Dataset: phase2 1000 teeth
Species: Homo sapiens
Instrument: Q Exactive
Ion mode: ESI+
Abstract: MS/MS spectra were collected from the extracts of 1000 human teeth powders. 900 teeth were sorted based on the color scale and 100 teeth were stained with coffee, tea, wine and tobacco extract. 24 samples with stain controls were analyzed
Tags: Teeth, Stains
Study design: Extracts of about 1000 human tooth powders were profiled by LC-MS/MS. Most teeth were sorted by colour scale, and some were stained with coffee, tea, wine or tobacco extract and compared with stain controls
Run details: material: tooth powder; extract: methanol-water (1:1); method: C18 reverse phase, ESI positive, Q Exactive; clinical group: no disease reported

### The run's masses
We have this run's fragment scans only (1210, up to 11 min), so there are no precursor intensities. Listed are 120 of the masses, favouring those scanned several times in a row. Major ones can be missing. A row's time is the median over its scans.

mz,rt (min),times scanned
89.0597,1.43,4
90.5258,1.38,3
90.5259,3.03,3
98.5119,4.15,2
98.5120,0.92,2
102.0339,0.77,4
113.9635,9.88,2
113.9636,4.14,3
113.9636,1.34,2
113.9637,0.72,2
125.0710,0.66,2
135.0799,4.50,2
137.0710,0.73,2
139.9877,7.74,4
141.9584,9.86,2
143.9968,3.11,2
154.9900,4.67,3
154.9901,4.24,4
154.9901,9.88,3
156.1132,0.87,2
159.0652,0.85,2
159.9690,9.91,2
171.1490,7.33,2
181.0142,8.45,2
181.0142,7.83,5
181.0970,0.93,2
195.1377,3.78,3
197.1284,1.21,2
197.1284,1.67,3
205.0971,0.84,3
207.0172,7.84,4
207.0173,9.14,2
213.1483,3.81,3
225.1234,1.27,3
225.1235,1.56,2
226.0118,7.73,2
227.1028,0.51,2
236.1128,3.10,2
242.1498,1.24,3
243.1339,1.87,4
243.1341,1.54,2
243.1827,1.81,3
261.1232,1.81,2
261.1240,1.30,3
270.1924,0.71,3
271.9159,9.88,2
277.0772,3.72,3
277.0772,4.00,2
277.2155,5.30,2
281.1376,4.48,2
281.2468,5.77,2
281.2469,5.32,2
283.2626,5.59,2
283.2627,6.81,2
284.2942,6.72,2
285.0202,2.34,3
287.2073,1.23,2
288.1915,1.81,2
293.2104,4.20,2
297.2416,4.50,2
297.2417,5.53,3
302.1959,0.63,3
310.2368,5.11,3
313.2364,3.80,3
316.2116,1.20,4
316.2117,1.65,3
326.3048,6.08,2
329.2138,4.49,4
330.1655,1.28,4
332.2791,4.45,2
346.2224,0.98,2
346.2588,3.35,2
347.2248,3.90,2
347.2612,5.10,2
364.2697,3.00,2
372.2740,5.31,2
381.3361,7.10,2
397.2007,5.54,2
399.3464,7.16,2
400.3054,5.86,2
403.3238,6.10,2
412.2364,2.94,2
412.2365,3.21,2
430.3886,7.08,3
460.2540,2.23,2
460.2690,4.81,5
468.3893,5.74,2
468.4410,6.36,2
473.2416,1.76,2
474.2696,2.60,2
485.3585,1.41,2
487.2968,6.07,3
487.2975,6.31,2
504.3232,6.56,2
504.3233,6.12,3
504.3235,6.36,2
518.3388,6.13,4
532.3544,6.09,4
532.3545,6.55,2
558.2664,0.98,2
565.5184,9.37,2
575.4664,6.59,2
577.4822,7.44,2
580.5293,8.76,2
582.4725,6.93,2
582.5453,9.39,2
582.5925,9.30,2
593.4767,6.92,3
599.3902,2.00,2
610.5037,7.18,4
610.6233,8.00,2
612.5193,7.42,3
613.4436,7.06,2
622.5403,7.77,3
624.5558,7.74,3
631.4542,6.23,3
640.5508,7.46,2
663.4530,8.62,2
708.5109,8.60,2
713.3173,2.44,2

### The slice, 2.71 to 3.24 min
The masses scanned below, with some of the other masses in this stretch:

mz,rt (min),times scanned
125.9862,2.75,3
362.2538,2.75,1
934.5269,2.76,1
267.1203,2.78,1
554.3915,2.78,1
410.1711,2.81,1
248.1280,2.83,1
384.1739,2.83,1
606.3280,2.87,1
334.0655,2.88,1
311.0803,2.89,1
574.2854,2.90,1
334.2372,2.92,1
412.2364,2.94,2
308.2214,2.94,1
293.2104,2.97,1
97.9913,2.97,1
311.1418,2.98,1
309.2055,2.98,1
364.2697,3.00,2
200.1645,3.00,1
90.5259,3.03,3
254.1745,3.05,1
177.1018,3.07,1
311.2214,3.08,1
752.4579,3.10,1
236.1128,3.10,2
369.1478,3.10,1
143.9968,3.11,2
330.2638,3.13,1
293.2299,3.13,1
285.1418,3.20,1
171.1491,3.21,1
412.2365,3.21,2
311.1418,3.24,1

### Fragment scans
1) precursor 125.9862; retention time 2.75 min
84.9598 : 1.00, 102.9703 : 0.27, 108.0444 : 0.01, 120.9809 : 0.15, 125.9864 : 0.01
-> Reads as calcium adduct ion (CaC3H4NO2+). Estimated probability 0.65.

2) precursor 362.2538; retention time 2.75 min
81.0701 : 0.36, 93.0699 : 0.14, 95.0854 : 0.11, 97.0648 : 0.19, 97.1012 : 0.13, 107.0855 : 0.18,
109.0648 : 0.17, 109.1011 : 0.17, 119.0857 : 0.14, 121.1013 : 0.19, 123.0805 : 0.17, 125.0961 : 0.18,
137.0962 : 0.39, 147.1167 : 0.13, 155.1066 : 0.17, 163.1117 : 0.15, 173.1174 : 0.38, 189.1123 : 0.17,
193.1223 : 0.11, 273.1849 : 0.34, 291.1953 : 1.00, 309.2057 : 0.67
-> Ion C18H36NO6+, likely [M+NH4]+ of C18H32O6; structure open. Estimated probability 0.98.
Peak formulas, by exact mass:
309.2057 = C18H29O4+ (2 H2O + NH3 lost)
291.1953 = C18H27O3+
273.1849 = C18H25O2+
193.1223 = C12H17O2+
189.1123 = C9H17O4+ (C9H19NO2 lost)
173.1174 = C9H17O3+ (C9H19NO3 lost)
163.1117 = C11H15O+
155.1066 = C9H15O2+
147.1167 = C11H15+
137.0962 = C9H13O+
125.0961 = C8H13O+
123.0805 = C8H11O+
121.1013 = C9H13+
119.0857 = C9H11+
109.1011 = C8H13+
109.0648 = C7H9O+
107.0855 = C8H11+
97.1012 = C7H13+
97.0648 = C6H9O+
95.0854 = C7H11+
93.0699 = C7H9+
81.0701 = C6H9+
Possible structures for C18H32O6 [M+NH4]+ (probability):
delta14-10-PhytoF, CCC(O)C=CC1OC(C(O)CCCCCCCC(=O)O)CC1O (13%)
delta14-9-PhytoF, CCC(O)C=CC(O)C1CC(O)C(CCCCCCCC(=O)O)O1 (9%)
delta10-13-PhytoF, CCC1OC(C(O)C=CC(O)CCCCCCCC(=O)O)CC1O (4%)
FA 18:2+4O, CCC(O)C1CC(O)C(C=CC(O)CCCCCCCC(=O)O)O1 (4%)
other (70%)

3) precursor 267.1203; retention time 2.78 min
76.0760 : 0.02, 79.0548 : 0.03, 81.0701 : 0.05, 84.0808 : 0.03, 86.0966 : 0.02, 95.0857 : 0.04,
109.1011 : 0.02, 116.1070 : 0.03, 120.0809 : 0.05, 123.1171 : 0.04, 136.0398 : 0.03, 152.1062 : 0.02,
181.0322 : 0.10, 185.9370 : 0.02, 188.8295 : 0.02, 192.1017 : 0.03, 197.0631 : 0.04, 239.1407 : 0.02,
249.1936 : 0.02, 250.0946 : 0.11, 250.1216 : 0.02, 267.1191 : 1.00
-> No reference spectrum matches. Formula: undetermined. Precursor loses NH3 to 250.0946. Low-mass fragments fit 123.1171 C9H15+, 120.0809 C8H10N+, 109.1011 C8H13+, 95.0857 C7H11+, 86.0966 C5H12N+, 84.0808 C5H10N+, 81.0701 C6H9+, 79.0548 C6H7+, 76.0760 C3H10NO+.

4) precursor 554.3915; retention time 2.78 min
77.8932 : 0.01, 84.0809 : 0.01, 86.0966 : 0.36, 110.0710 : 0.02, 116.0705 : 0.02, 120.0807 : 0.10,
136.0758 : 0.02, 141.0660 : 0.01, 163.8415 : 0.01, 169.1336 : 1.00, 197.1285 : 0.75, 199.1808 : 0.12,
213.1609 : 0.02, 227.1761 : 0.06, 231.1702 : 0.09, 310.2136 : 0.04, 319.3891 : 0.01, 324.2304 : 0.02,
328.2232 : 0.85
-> Ion C28H52N5O6+, likely [M+H]+ of C28H51N5O6; structure open. Estimated probability 0.99.
Peak formulas, by exact mass:
328.2232 = C16H30N3O4+
231.1702 = C11H23N2O3+
227.1761 = C12H23N2O2+
199.1808 = C11H23N2O+
197.1285 = C10H17N2O2+
169.1336 = C9H17N2O+
120.0807 = C8H10N+
86.0966 = C5H12N+

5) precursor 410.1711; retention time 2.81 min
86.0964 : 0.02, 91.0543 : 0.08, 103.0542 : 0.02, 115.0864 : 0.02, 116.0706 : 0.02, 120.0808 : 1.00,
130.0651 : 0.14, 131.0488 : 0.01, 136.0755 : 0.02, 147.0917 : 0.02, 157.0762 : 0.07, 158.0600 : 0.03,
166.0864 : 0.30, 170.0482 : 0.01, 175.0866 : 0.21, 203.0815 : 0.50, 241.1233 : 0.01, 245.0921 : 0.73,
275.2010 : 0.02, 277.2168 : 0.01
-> Ion C22H24N3O5+, likely [M+H]+ of C22H23N3O5; structure open. Estimated probability 0.81. Likely class: Carboxylic acids and derivatives.
Peak formulas, by exact mass:
245.0921 = C13H13N2O3+ (C9H11NO2 lost)
203.0815 = C11H11N2O2+
175.0866 = C10H11N2O+
166.0864 = C9H12NO2+
157.0762 = C10H9N2+
130.0651 = C9H8N+
120.0808 = C8H10N+
91.0543 = C7H7+
Possible structures for C22H23N3O5 [M+H]+ (probability):
O=C(CC1NC(=O)C(Cc2ccccc2)NC1=O)NC(Cc1ccccc1)C(=O)O (in silico) (17%)
other (83%)

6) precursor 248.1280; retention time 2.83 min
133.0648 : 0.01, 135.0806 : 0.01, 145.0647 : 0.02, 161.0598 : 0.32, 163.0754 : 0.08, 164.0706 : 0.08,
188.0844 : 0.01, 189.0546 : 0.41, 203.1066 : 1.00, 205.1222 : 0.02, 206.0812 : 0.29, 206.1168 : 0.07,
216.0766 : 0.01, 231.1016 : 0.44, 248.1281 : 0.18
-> Composition C14H18NO3+; not identified further. Estimated probability 1.00.
Peak formulas, by exact mass:
248.1281 = C14H18NO3+ (precursor)
231.1016 = C14H15O3+ (NH3 lost)
206.1168 = C12H16NO2+ (C2H2O lost)
206.0812 = C11H12NO3+ (C3H6 lost)
203.1066 = C13H15O2+ (CH3NO lost)
189.0546 = C11H9O3+ (C3H9N lost)
164.0706 = C9H10NO2+ (C5H8O lost)
163.0754 = C10H11O2+ (C4H7NO lost)
161.0598 = C10H9O2+ (C4H9NO lost)

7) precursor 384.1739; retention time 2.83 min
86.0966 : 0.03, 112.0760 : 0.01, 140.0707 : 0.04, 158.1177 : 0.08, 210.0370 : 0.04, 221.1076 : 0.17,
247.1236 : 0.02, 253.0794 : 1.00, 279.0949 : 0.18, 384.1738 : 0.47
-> Neutral formula C21H25N3O2S ([M+H]+); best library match Quetiapine, SMILES OCCOCCN1CCN(C2=Nc3ccccc3Sc3ccccc32)CC1.
Peak formulas, by exact mass:
384.1738 = C21H26N3O2S+ (precursor)
279.0949 = C17H15N2S+ (C4H11NO2 lost)
253.0794 = C15H13N2S+ (C6H13NO2 lost)
247.1236 = C17H15N2+ (C4H11NO2S lost)
221.1076 = C15H13N2+ (C6H13NO2S lost)
210.0370 = C13H8NS+ (*C1=Nc2ccccc2Sc2ccccc21)
158.1177 = C8H16NO2+

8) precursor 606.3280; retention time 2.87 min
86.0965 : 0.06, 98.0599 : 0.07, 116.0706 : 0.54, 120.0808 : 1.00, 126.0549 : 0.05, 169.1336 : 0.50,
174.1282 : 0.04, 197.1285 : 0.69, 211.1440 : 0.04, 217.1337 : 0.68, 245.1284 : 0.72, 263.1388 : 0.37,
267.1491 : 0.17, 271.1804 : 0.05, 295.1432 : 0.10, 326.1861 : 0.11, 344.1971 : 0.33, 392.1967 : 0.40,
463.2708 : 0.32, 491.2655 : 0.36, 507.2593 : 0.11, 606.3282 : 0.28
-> Ion C33H44N5O6+, likely [M+H]+ of C33H43N5O6; structure open. Estimated probability 1.00.
Peak formulas, by exact mass:
606.3282 = C33H44N5O6+ (precursor)
507.2593 = C28H35N4O5+ (C5H9NO lost)
491.2655 = C28H35N4O4+ (C5H9NO2 lost)
463.2708 = C27H35N4O3+ (C6H9NO3 lost)
392.1967 = C23H26N3O3+
344.1971 = C19H26N3O3+
326.1861 = C19H24N3O2+
295.1432 = C18H19N2O2+
271.1804 = C17H23N2O+
267.1491 = C17H19N2O+
263.1388 = C14H19N2O3+
245.1284 = C14H17N2O2+
217.1337 = C13H17N2O+
211.1440 = C11H19N2O2+
197.1285 = C10H17N2O2+
174.1282 = C12H16N+
169.1336 = C9H17N2O+
126.0549 = C6H8NO2+
120.0808 = C8H10N+
116.0706 = C5H10NO2+
98.0599 = C5H8NO+
86.0965 = C5H12N+
Possible structures for C33H43N5O6 [M+H]+ (probability):
CC(C)C(N)C(=O)N1CCCC1C(=O)NC(Cc1ccccc1)C(=O)NC(Cc1ccccc1)C(=O)N1CCCC1C(=O)O (in silico) (22%)
other (78%)

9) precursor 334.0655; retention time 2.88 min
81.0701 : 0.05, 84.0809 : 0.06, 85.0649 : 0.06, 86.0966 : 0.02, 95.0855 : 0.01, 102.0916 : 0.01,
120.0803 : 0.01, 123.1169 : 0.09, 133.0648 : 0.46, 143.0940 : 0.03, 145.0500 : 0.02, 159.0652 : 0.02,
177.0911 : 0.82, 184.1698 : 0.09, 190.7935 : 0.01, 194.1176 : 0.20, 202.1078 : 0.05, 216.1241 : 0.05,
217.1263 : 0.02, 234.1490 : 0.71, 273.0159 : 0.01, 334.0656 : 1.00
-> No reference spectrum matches. Formula: undetermined. Low-mass fragments fit 123.1169 C9H15+, 85.0649 C5H9O+, 84.0809 C5H10N+, 81.0701 C6H9+.

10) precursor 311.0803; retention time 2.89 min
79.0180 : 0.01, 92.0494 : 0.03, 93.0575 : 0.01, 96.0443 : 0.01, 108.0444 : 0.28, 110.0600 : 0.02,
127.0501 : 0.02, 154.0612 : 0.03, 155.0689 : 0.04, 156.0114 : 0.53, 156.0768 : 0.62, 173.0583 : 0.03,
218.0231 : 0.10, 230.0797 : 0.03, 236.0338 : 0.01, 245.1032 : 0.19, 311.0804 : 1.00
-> [M+H]+ of Sulfadimethoxine (C12H14N4O4S); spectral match. COc1cc(NS(=O)(=O)c2ccc(N)cc2)nc(OC)n1.
Peak formulas, by exact mass:
311.0804 = C12H15N4O4S+ (precursor)
245.1032 = C12H13N4O2+ (H2O2S lost)
218.0231 = C6H8N3O4S+ (*S(=O)(=O)Nc1cc(OC)nc(OC)n1)
156.0768 = C6H10N3O2+ (*Nc1cc(OC)nc(OC)n1)
156.0114 = C6H6NO2S+ (*S(=O)(=O)c1ccc(N)cc1)
154.0612 = C6H8N3O2+ (*Nc1cc(OC)nc(OC)n1)
127.0501 = C5H7N2O2+ (C7H8N2O2S lost)
110.0600 = C6H8NO+
108.0444 = C6H6NO+
92.0494 = C6H6N+ (*c1ccc(N)cc1)

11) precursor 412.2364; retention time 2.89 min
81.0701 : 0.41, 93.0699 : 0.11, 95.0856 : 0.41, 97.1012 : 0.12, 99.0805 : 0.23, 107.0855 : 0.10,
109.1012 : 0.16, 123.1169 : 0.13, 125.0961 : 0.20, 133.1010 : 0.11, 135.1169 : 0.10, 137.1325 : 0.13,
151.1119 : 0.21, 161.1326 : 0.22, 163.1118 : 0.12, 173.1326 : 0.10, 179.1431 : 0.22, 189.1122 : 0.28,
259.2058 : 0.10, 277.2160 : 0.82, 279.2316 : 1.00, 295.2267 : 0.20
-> Tentative composition C18H38NO7S+. Estimated probability 0.72.
Peak formulas, by exact mass:
189.1122 = C9H17O4+
179.1431 = C12H19O+
173.1326 = C13H17+
163.1118 = C11H15O+
161.1326 = C12H17+
151.1119 = C10H15O+
137.1325 = C10H17+
135.1169 = C10H15+
133.1010 = C10H13+
125.0961 = C8H13O+
123.1169 = C9H15+
109.1012 = C8H13+
107.0855 = C8H11+
99.0805 = C6H11O+
97.1012 = C7H13+
95.0856 = C7H11+
93.0699 = C7H9+
81.0701 = C6H9+

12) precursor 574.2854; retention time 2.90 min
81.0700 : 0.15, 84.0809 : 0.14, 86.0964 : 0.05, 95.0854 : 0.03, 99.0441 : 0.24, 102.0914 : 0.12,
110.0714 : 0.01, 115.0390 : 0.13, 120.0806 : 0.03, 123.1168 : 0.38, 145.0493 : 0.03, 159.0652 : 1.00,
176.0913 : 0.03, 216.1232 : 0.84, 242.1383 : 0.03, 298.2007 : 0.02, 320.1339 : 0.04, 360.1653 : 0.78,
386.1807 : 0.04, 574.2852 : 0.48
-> Tentative composition C27H44NO12+. Estimated probability 0.78.
Peak formulas, by exact mass:
574.2852 = C27H44NO12+ (precursor)
386.1807 = C18H28NO8+ (C9H16O4 lost)
360.1653 = C16H26NO8+
216.1232 = C10H18NO4+
159.0652 = C7H11O4+
123.1168 = C9H15+
115.0390 = C5H7O3+
102.0914 = C5H12NO+
99.0441 = C5H7O2+
86.0964 = C5H12N+
84.0809 = C5H10N+
81.0700 = C6H9+

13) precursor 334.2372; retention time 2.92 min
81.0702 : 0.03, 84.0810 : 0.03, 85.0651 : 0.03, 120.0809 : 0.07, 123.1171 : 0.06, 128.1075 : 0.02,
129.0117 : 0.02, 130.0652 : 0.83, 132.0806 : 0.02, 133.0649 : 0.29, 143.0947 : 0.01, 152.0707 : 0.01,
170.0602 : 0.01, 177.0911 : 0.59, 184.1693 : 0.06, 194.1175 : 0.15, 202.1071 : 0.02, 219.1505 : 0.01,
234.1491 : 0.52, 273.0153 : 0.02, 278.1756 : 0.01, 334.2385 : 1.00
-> Ion C20H32NO3+, likely [M+H]+ of C20H31NO3; structure open. Estimated probability 0.87. Likely class: Benzene and substituted derivatives.
Peak formulas, by exact mass:
334.2385 = C20H32NO3+ (precursor)
234.1491 = C14H20NO2+ (C6H12O lost)
194.1175 = C11H16NO2+ (C9H16O lost)
184.1693 = C11H22NO+ (C9H10O2 lost)
177.0911 = C11H13O2+ (C9H19NO lost)
133.0649 = C9H9O+
130.0652 = C9H8N+
123.1171 = C9H15+
120.0809 = C8H10N+
85.0651 = C5H9O+

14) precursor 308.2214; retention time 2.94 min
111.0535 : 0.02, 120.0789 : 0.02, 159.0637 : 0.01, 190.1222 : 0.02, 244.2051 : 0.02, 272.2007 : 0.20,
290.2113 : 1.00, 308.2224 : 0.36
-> Ion C18H30NO3+, likely [M+H]+ of C18H29NO3; structure open. Estimated probability 0.99.
Peak formulas, by exact mass:
308.2224 = C18H30NO3+ (precursor)
290.2113 = C18H28NO2+ (H2O lost)
272.2007 = C18H26NO+ (2 H2O lost)

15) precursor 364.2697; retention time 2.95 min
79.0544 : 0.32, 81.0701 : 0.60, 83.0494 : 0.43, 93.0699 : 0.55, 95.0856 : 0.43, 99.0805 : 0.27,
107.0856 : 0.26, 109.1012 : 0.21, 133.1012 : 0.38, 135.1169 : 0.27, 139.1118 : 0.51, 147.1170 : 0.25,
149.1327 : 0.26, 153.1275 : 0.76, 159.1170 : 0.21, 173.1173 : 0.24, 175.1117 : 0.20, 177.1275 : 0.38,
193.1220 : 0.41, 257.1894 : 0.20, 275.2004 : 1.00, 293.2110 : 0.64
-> Tentatively the lipid FA 18:1;O4 (C18H34O6, [M+NH4]+). Estimated probability 0.58.
Peak formulas, by exact mass:
293.2110 = C18H29O3+
275.2004 = C18H27O2+
193.1220 = C12H17O2+
177.1275 = C12H17O+
175.1117 = C12H15O+
173.1173 = C9H17O3+ (C9H21NO3 lost)
159.1170 = C12H15+
153.1275 = C10H17O+
149.1327 = C11H17+
147.1170 = C11H15+
139.1118 = C9H15O+
135.1169 = C10H15+
133.1012 = C10H13+
109.1012 = C8H13+
107.0856 = C8H11+
99.0805 = C6H11O+
95.0856 = C7H11+
93.0699 = C7H9+
83.0494 = C5H7O+
81.0701 = C6H9+
79.0544 = C6H7+

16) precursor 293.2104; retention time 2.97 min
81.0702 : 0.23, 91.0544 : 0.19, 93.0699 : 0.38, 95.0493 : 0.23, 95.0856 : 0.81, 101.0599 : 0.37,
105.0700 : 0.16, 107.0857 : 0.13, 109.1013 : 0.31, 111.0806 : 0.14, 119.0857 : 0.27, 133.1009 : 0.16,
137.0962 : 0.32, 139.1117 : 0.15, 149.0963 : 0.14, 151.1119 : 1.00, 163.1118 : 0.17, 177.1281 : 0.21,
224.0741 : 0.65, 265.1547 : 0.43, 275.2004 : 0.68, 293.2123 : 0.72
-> Composition C18H29O3+; not identified further. Estimated probability 1.00.
Peak formulas, by exact mass:
293.2123 = C18H29O3+ (precursor)
275.2004 = C18H27O2+ (H2O lost)
177.1281 = C12H17O+ (C6H12O2 lost)
163.1118 = C11H15O+ (C7H14O2 lost)
151.1119 = C10H15O+ (C8H14O2 lost)
149.0963 = C10H13O+ (C8H16O2 lost)
139.1117 = C9H15O+ (C9H14O2 lost)
137.0962 = C9H13O+ (C9H16O2 lost)
133.1009 = C10H13+ (C8H16O3 lost)
119.0857 = C9H11+ (C9H18O3 lost)
111.0806 = C7H11O+ (C11H18O2 lost)
109.1013 = C8H13+ (C10H16O3 lost)
107.0857 = C8H11+ (C10H18O3 lost)
105.0700 = C8H9+ (C10H20O3 lost)
101.0599 = C5H9O2+ (C13H20O lost)
95.0856 = C7H11+ (C11H18O3 lost)
95.0493 = C6H7O+ (C12H22O2 lost)
93.0699 = C7H9+
91.0544 = C7H7+
81.0702 = C6H9+

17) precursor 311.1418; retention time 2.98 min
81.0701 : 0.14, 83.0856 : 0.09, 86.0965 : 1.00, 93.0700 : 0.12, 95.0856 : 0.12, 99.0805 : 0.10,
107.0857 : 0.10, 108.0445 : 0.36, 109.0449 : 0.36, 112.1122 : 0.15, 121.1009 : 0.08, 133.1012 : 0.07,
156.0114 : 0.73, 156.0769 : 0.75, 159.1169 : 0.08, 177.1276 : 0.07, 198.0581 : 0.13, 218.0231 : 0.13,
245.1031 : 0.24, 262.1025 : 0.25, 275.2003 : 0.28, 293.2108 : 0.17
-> Tentative composition C15H23N2O3S+. Estimated probability 0.53.
Peak formulas, by exact mass:
198.0581 = C9H12NO2S+ (C6H11NO lost)
177.1276 = C12H17O+ (C3H6N2O2S lost)
159.1169 = C12H15+ (C3H8N2O3S lost)
156.0114 = C6H6NO2S+ (C9H17NO lost)
133.1012 = C10H13+ (C5H10N2O3S lost)
121.1009 = C9H13+ (C6H10N2O3S lost)
112.1122 = C7H14N+ (C8H9NO3S lost)
108.0445 = C6H6NO+
107.0857 = C8H11+
99.0805 = C6H11O+
95.0856 = C7H11+
93.0700 = C7H9+
86.0965 = C5H12N+
83.0856 = C6H11+
81.0701 = C6H9+

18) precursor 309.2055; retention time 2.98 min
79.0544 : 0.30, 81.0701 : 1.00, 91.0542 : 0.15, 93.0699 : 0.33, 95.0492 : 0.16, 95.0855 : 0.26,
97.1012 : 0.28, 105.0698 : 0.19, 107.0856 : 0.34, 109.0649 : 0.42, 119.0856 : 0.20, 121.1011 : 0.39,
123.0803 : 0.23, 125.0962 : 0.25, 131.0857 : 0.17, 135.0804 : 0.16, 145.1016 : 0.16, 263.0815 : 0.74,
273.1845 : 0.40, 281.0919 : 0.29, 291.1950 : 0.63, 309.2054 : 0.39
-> Composition C18H29O4+; not identified further. Estimated probability 0.96.
Peak formulas, by exact mass:
309.2054 = C18H29O4+ (precursor)
291.1950 = C18H27O3+ (H2O lost)
273.1845 = C18H25O2+ (2 H2O lost)
145.1016 = C11H13+ (C7H16O4 lost)
135.0804 = C9H11O+ (C9H18O3 lost)
131.0857 = C10H11+ (C8H18O4 lost)
125.0962 = C8H13O+ (C10H16O3 lost)
123.0803 = C8H11O+ (C10H18O3 lost)
121.1011 = C9H13+ (C9H16O4 lost)
119.0856 = C9H11+ (C9H18O4 lost)
109.0649 = C7H9O+
107.0856 = C8H11+
105.0698 = C8H9+
97.1012 = C7H13+
95.0855 = C7H11+
95.0492 = C6H7O+
93.0699 = C7H9+
91.0542 = C7H7+
81.0701 = C6H9+
79.0544 = C6H7+

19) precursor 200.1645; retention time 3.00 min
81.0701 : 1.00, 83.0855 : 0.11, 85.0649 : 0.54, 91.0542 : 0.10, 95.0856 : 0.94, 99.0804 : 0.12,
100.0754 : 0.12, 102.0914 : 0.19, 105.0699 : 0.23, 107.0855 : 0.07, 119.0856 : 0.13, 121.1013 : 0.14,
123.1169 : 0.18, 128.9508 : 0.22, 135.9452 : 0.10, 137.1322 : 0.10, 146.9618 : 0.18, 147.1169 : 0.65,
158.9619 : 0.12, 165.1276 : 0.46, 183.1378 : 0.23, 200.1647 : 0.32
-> Composition C11H22NO2+; not identified further. Estimated probability 0.96.
Peak formulas, by exact mass:
200.1647 = C11H22NO2+ (precursor)
183.1378 = C11H19O2+ (NH3 lost)
165.1276 = C11H17O+ (H2O + NH3 lost)
147.1169 = C11H15+ (2 H2O + NH3 lost)
137.1322 = C10H17+ (CH5NO2 lost)
123.1169 = C9H15+ (C2H7NO2 lost)
121.1013 = C9H13+
119.0856 = C9H11+
107.0855 = C8H11+
105.0699 = C8H9+
102.0914 = C5H12NO+ (C6H10O lost)
100.0754 = C5H10NO+ (C6H12O lost)
99.0804 = C6H11O+ (C5H11NO lost)
95.0856 = C7H11+ (C4H11NO2 lost)
91.0542 = C7H7+
85.0649 = C5H9O+ (C6H13NO lost)
83.0855 = C6H11+ (C5H11NO2 lost)
81.0701 = C6H9+ (C5H13NO2 lost)

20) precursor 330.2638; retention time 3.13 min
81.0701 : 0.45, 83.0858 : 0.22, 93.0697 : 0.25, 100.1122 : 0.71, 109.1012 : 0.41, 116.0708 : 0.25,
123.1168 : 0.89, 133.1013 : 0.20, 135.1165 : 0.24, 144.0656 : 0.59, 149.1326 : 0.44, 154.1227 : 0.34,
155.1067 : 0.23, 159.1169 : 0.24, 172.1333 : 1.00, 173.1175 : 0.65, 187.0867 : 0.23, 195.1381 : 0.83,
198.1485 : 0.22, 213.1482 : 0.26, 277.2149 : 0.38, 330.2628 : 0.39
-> Composition C18H36NO4+; not identified further. Estimated probability 0.99.
Peak formulas, by exact mass:
330.2628 = C18H36NO4+ (precursor)
277.2149 = C18H29O2+ (2 H2O + NH3 lost)
213.1482 = C12H21O3+ (C6H15NO lost)
198.1485 = C11H20NO2+ (C7H16O2 lost)
173.1175 = C9H17O3+ (C9H19NO lost)
172.1333 = C9H18NO2+ (C9H18O2 lost)
159.1169 = C12H15+
155.1067 = C9H15O2+ (C9H21NO2 lost)
154.1227 = C9H16NO+ (C9H20O3 lost)
149.1326 = C11H17+
144.0656 = C6H10NO3+ (C12H26O lost)
135.1165 = C10H15+
133.1013 = C10H13+
123.1168 = C9H15+
116.0708 = C5H10NO2+
109.1012 = C8H13+
100.1122 = C6H14N+
93.0697 = C7H9+
83.0858 = C6H11+
81.0701 = C6H9+

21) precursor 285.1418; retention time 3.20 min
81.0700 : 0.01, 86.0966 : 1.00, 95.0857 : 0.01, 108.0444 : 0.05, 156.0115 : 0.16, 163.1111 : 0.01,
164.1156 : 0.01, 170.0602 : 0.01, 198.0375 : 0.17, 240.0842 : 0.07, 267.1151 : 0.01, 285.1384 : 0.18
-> C17H20N2S, seen as [M+H]+; assigned to Promethazine, CC(CN1c2ccccc2Sc2ccccc21)N(C)C. Estimated probability 0.92.
Peak formulas, by exact mass:
240.0842 = C15H14NS+ (C2H7N lost)
198.0375 = C12H8NS+ (*N1c2ccccc2Sc2ccccc21)
86.0966 = C5H12N+ (*CC(C)N(C)C)
Possible structures for C17H20N2S [M+H]+ (probability):
Promethazine, CC(CN1c2ccccc2Sc2ccccc21)N(C)C (92%)
Isopromethazine, CC(CN(C)C)N1c2ccccc2Sc2ccccc21 (3%)
other (5%)

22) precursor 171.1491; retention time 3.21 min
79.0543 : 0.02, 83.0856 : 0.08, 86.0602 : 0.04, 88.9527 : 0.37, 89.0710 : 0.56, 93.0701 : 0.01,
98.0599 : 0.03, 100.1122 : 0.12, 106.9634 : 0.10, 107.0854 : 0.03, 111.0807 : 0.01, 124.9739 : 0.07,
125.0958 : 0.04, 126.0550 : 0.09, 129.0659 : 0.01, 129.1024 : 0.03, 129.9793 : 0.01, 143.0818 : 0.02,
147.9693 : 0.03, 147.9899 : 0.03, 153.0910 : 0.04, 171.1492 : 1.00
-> Ion C9H19N2O+, likely [M+H]+ of C9H18N2O; structure open. Estimated probability 0.94.
Peak formulas, by exact mass:
171.1492 = C9H19N2O+ (precursor)
129.1024 = C6H13N2O+ (C3H6 lost)
125.0958 = C8H13O+ (CH6N2 lost)
107.0854 = C8H11+
100.1122 = C6H14N+ (C3H5NO lost)
98.0599 = C5H8NO+ (C4H11N lost)
89.0710 = C3H9N2O+ (C6H10 lost)
86.0602 = C4H8NO+ (C5H11N lost)
83.0856 = C6H11+ (C3H8N2O lost)
Possible structures for C9H18N2O [M+H]+ (probability):
2-amino-N-cyclohexylpropanamide, CC(N)C(=O)NC1CCCCC1 (14%)
1-Cyclohexyl-3-ethylurea, CCNC(=O)NC1CCCCC1 (6%)
other (80%)

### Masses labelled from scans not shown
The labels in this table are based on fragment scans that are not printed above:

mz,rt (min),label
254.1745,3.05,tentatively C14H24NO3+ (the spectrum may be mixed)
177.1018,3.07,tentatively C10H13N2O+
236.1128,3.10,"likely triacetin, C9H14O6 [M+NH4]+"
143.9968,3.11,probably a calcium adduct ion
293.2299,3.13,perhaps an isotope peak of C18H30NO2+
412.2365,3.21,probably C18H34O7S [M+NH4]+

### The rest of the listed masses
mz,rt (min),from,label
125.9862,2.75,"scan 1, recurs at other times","probably a calcium adduct ion (perhaps background, or a peak's tail)"
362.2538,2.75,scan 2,probably C18H32O6 [M+NH4]+
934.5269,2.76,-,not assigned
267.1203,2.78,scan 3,not assigned
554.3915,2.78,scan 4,probably C28H51N5O6 [M+H]+
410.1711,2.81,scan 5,probably C22H23N3O5 [M+H]+
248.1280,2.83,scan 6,C14H18NO3+
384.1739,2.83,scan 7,"putatively Quetiapine, C21H25N3O2S [M+H]+"
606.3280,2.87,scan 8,probably C33H43N5O6 [M+H]+
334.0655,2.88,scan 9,not assigned
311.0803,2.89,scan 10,"putatively Sulfadimethoxine, C12H14N4O4S [M+H]+, often an added standard"
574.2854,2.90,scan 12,tentatively C27H44NO12+
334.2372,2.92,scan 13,probably C20H31NO3 [M+H]+
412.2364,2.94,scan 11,tentatively C18H38NO7S+
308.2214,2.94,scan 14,probably C18H29NO3 [M+H]+
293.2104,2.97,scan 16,C18H29O3+
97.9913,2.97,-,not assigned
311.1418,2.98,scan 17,tentatively C15H23N2O3S+
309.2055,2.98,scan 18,C18H29O4+
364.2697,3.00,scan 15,"tentatively FA 18:1;O4, C18H34O6 [M+NH4]+"
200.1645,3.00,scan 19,C11H22NO2+
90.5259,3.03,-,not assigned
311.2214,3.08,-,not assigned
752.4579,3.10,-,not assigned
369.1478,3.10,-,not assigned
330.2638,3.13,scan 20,C18H36NO4+
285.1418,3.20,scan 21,"Promethazine, C17H20N2S [M+H]+"
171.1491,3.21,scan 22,probably C9H18N2O [M+H]+
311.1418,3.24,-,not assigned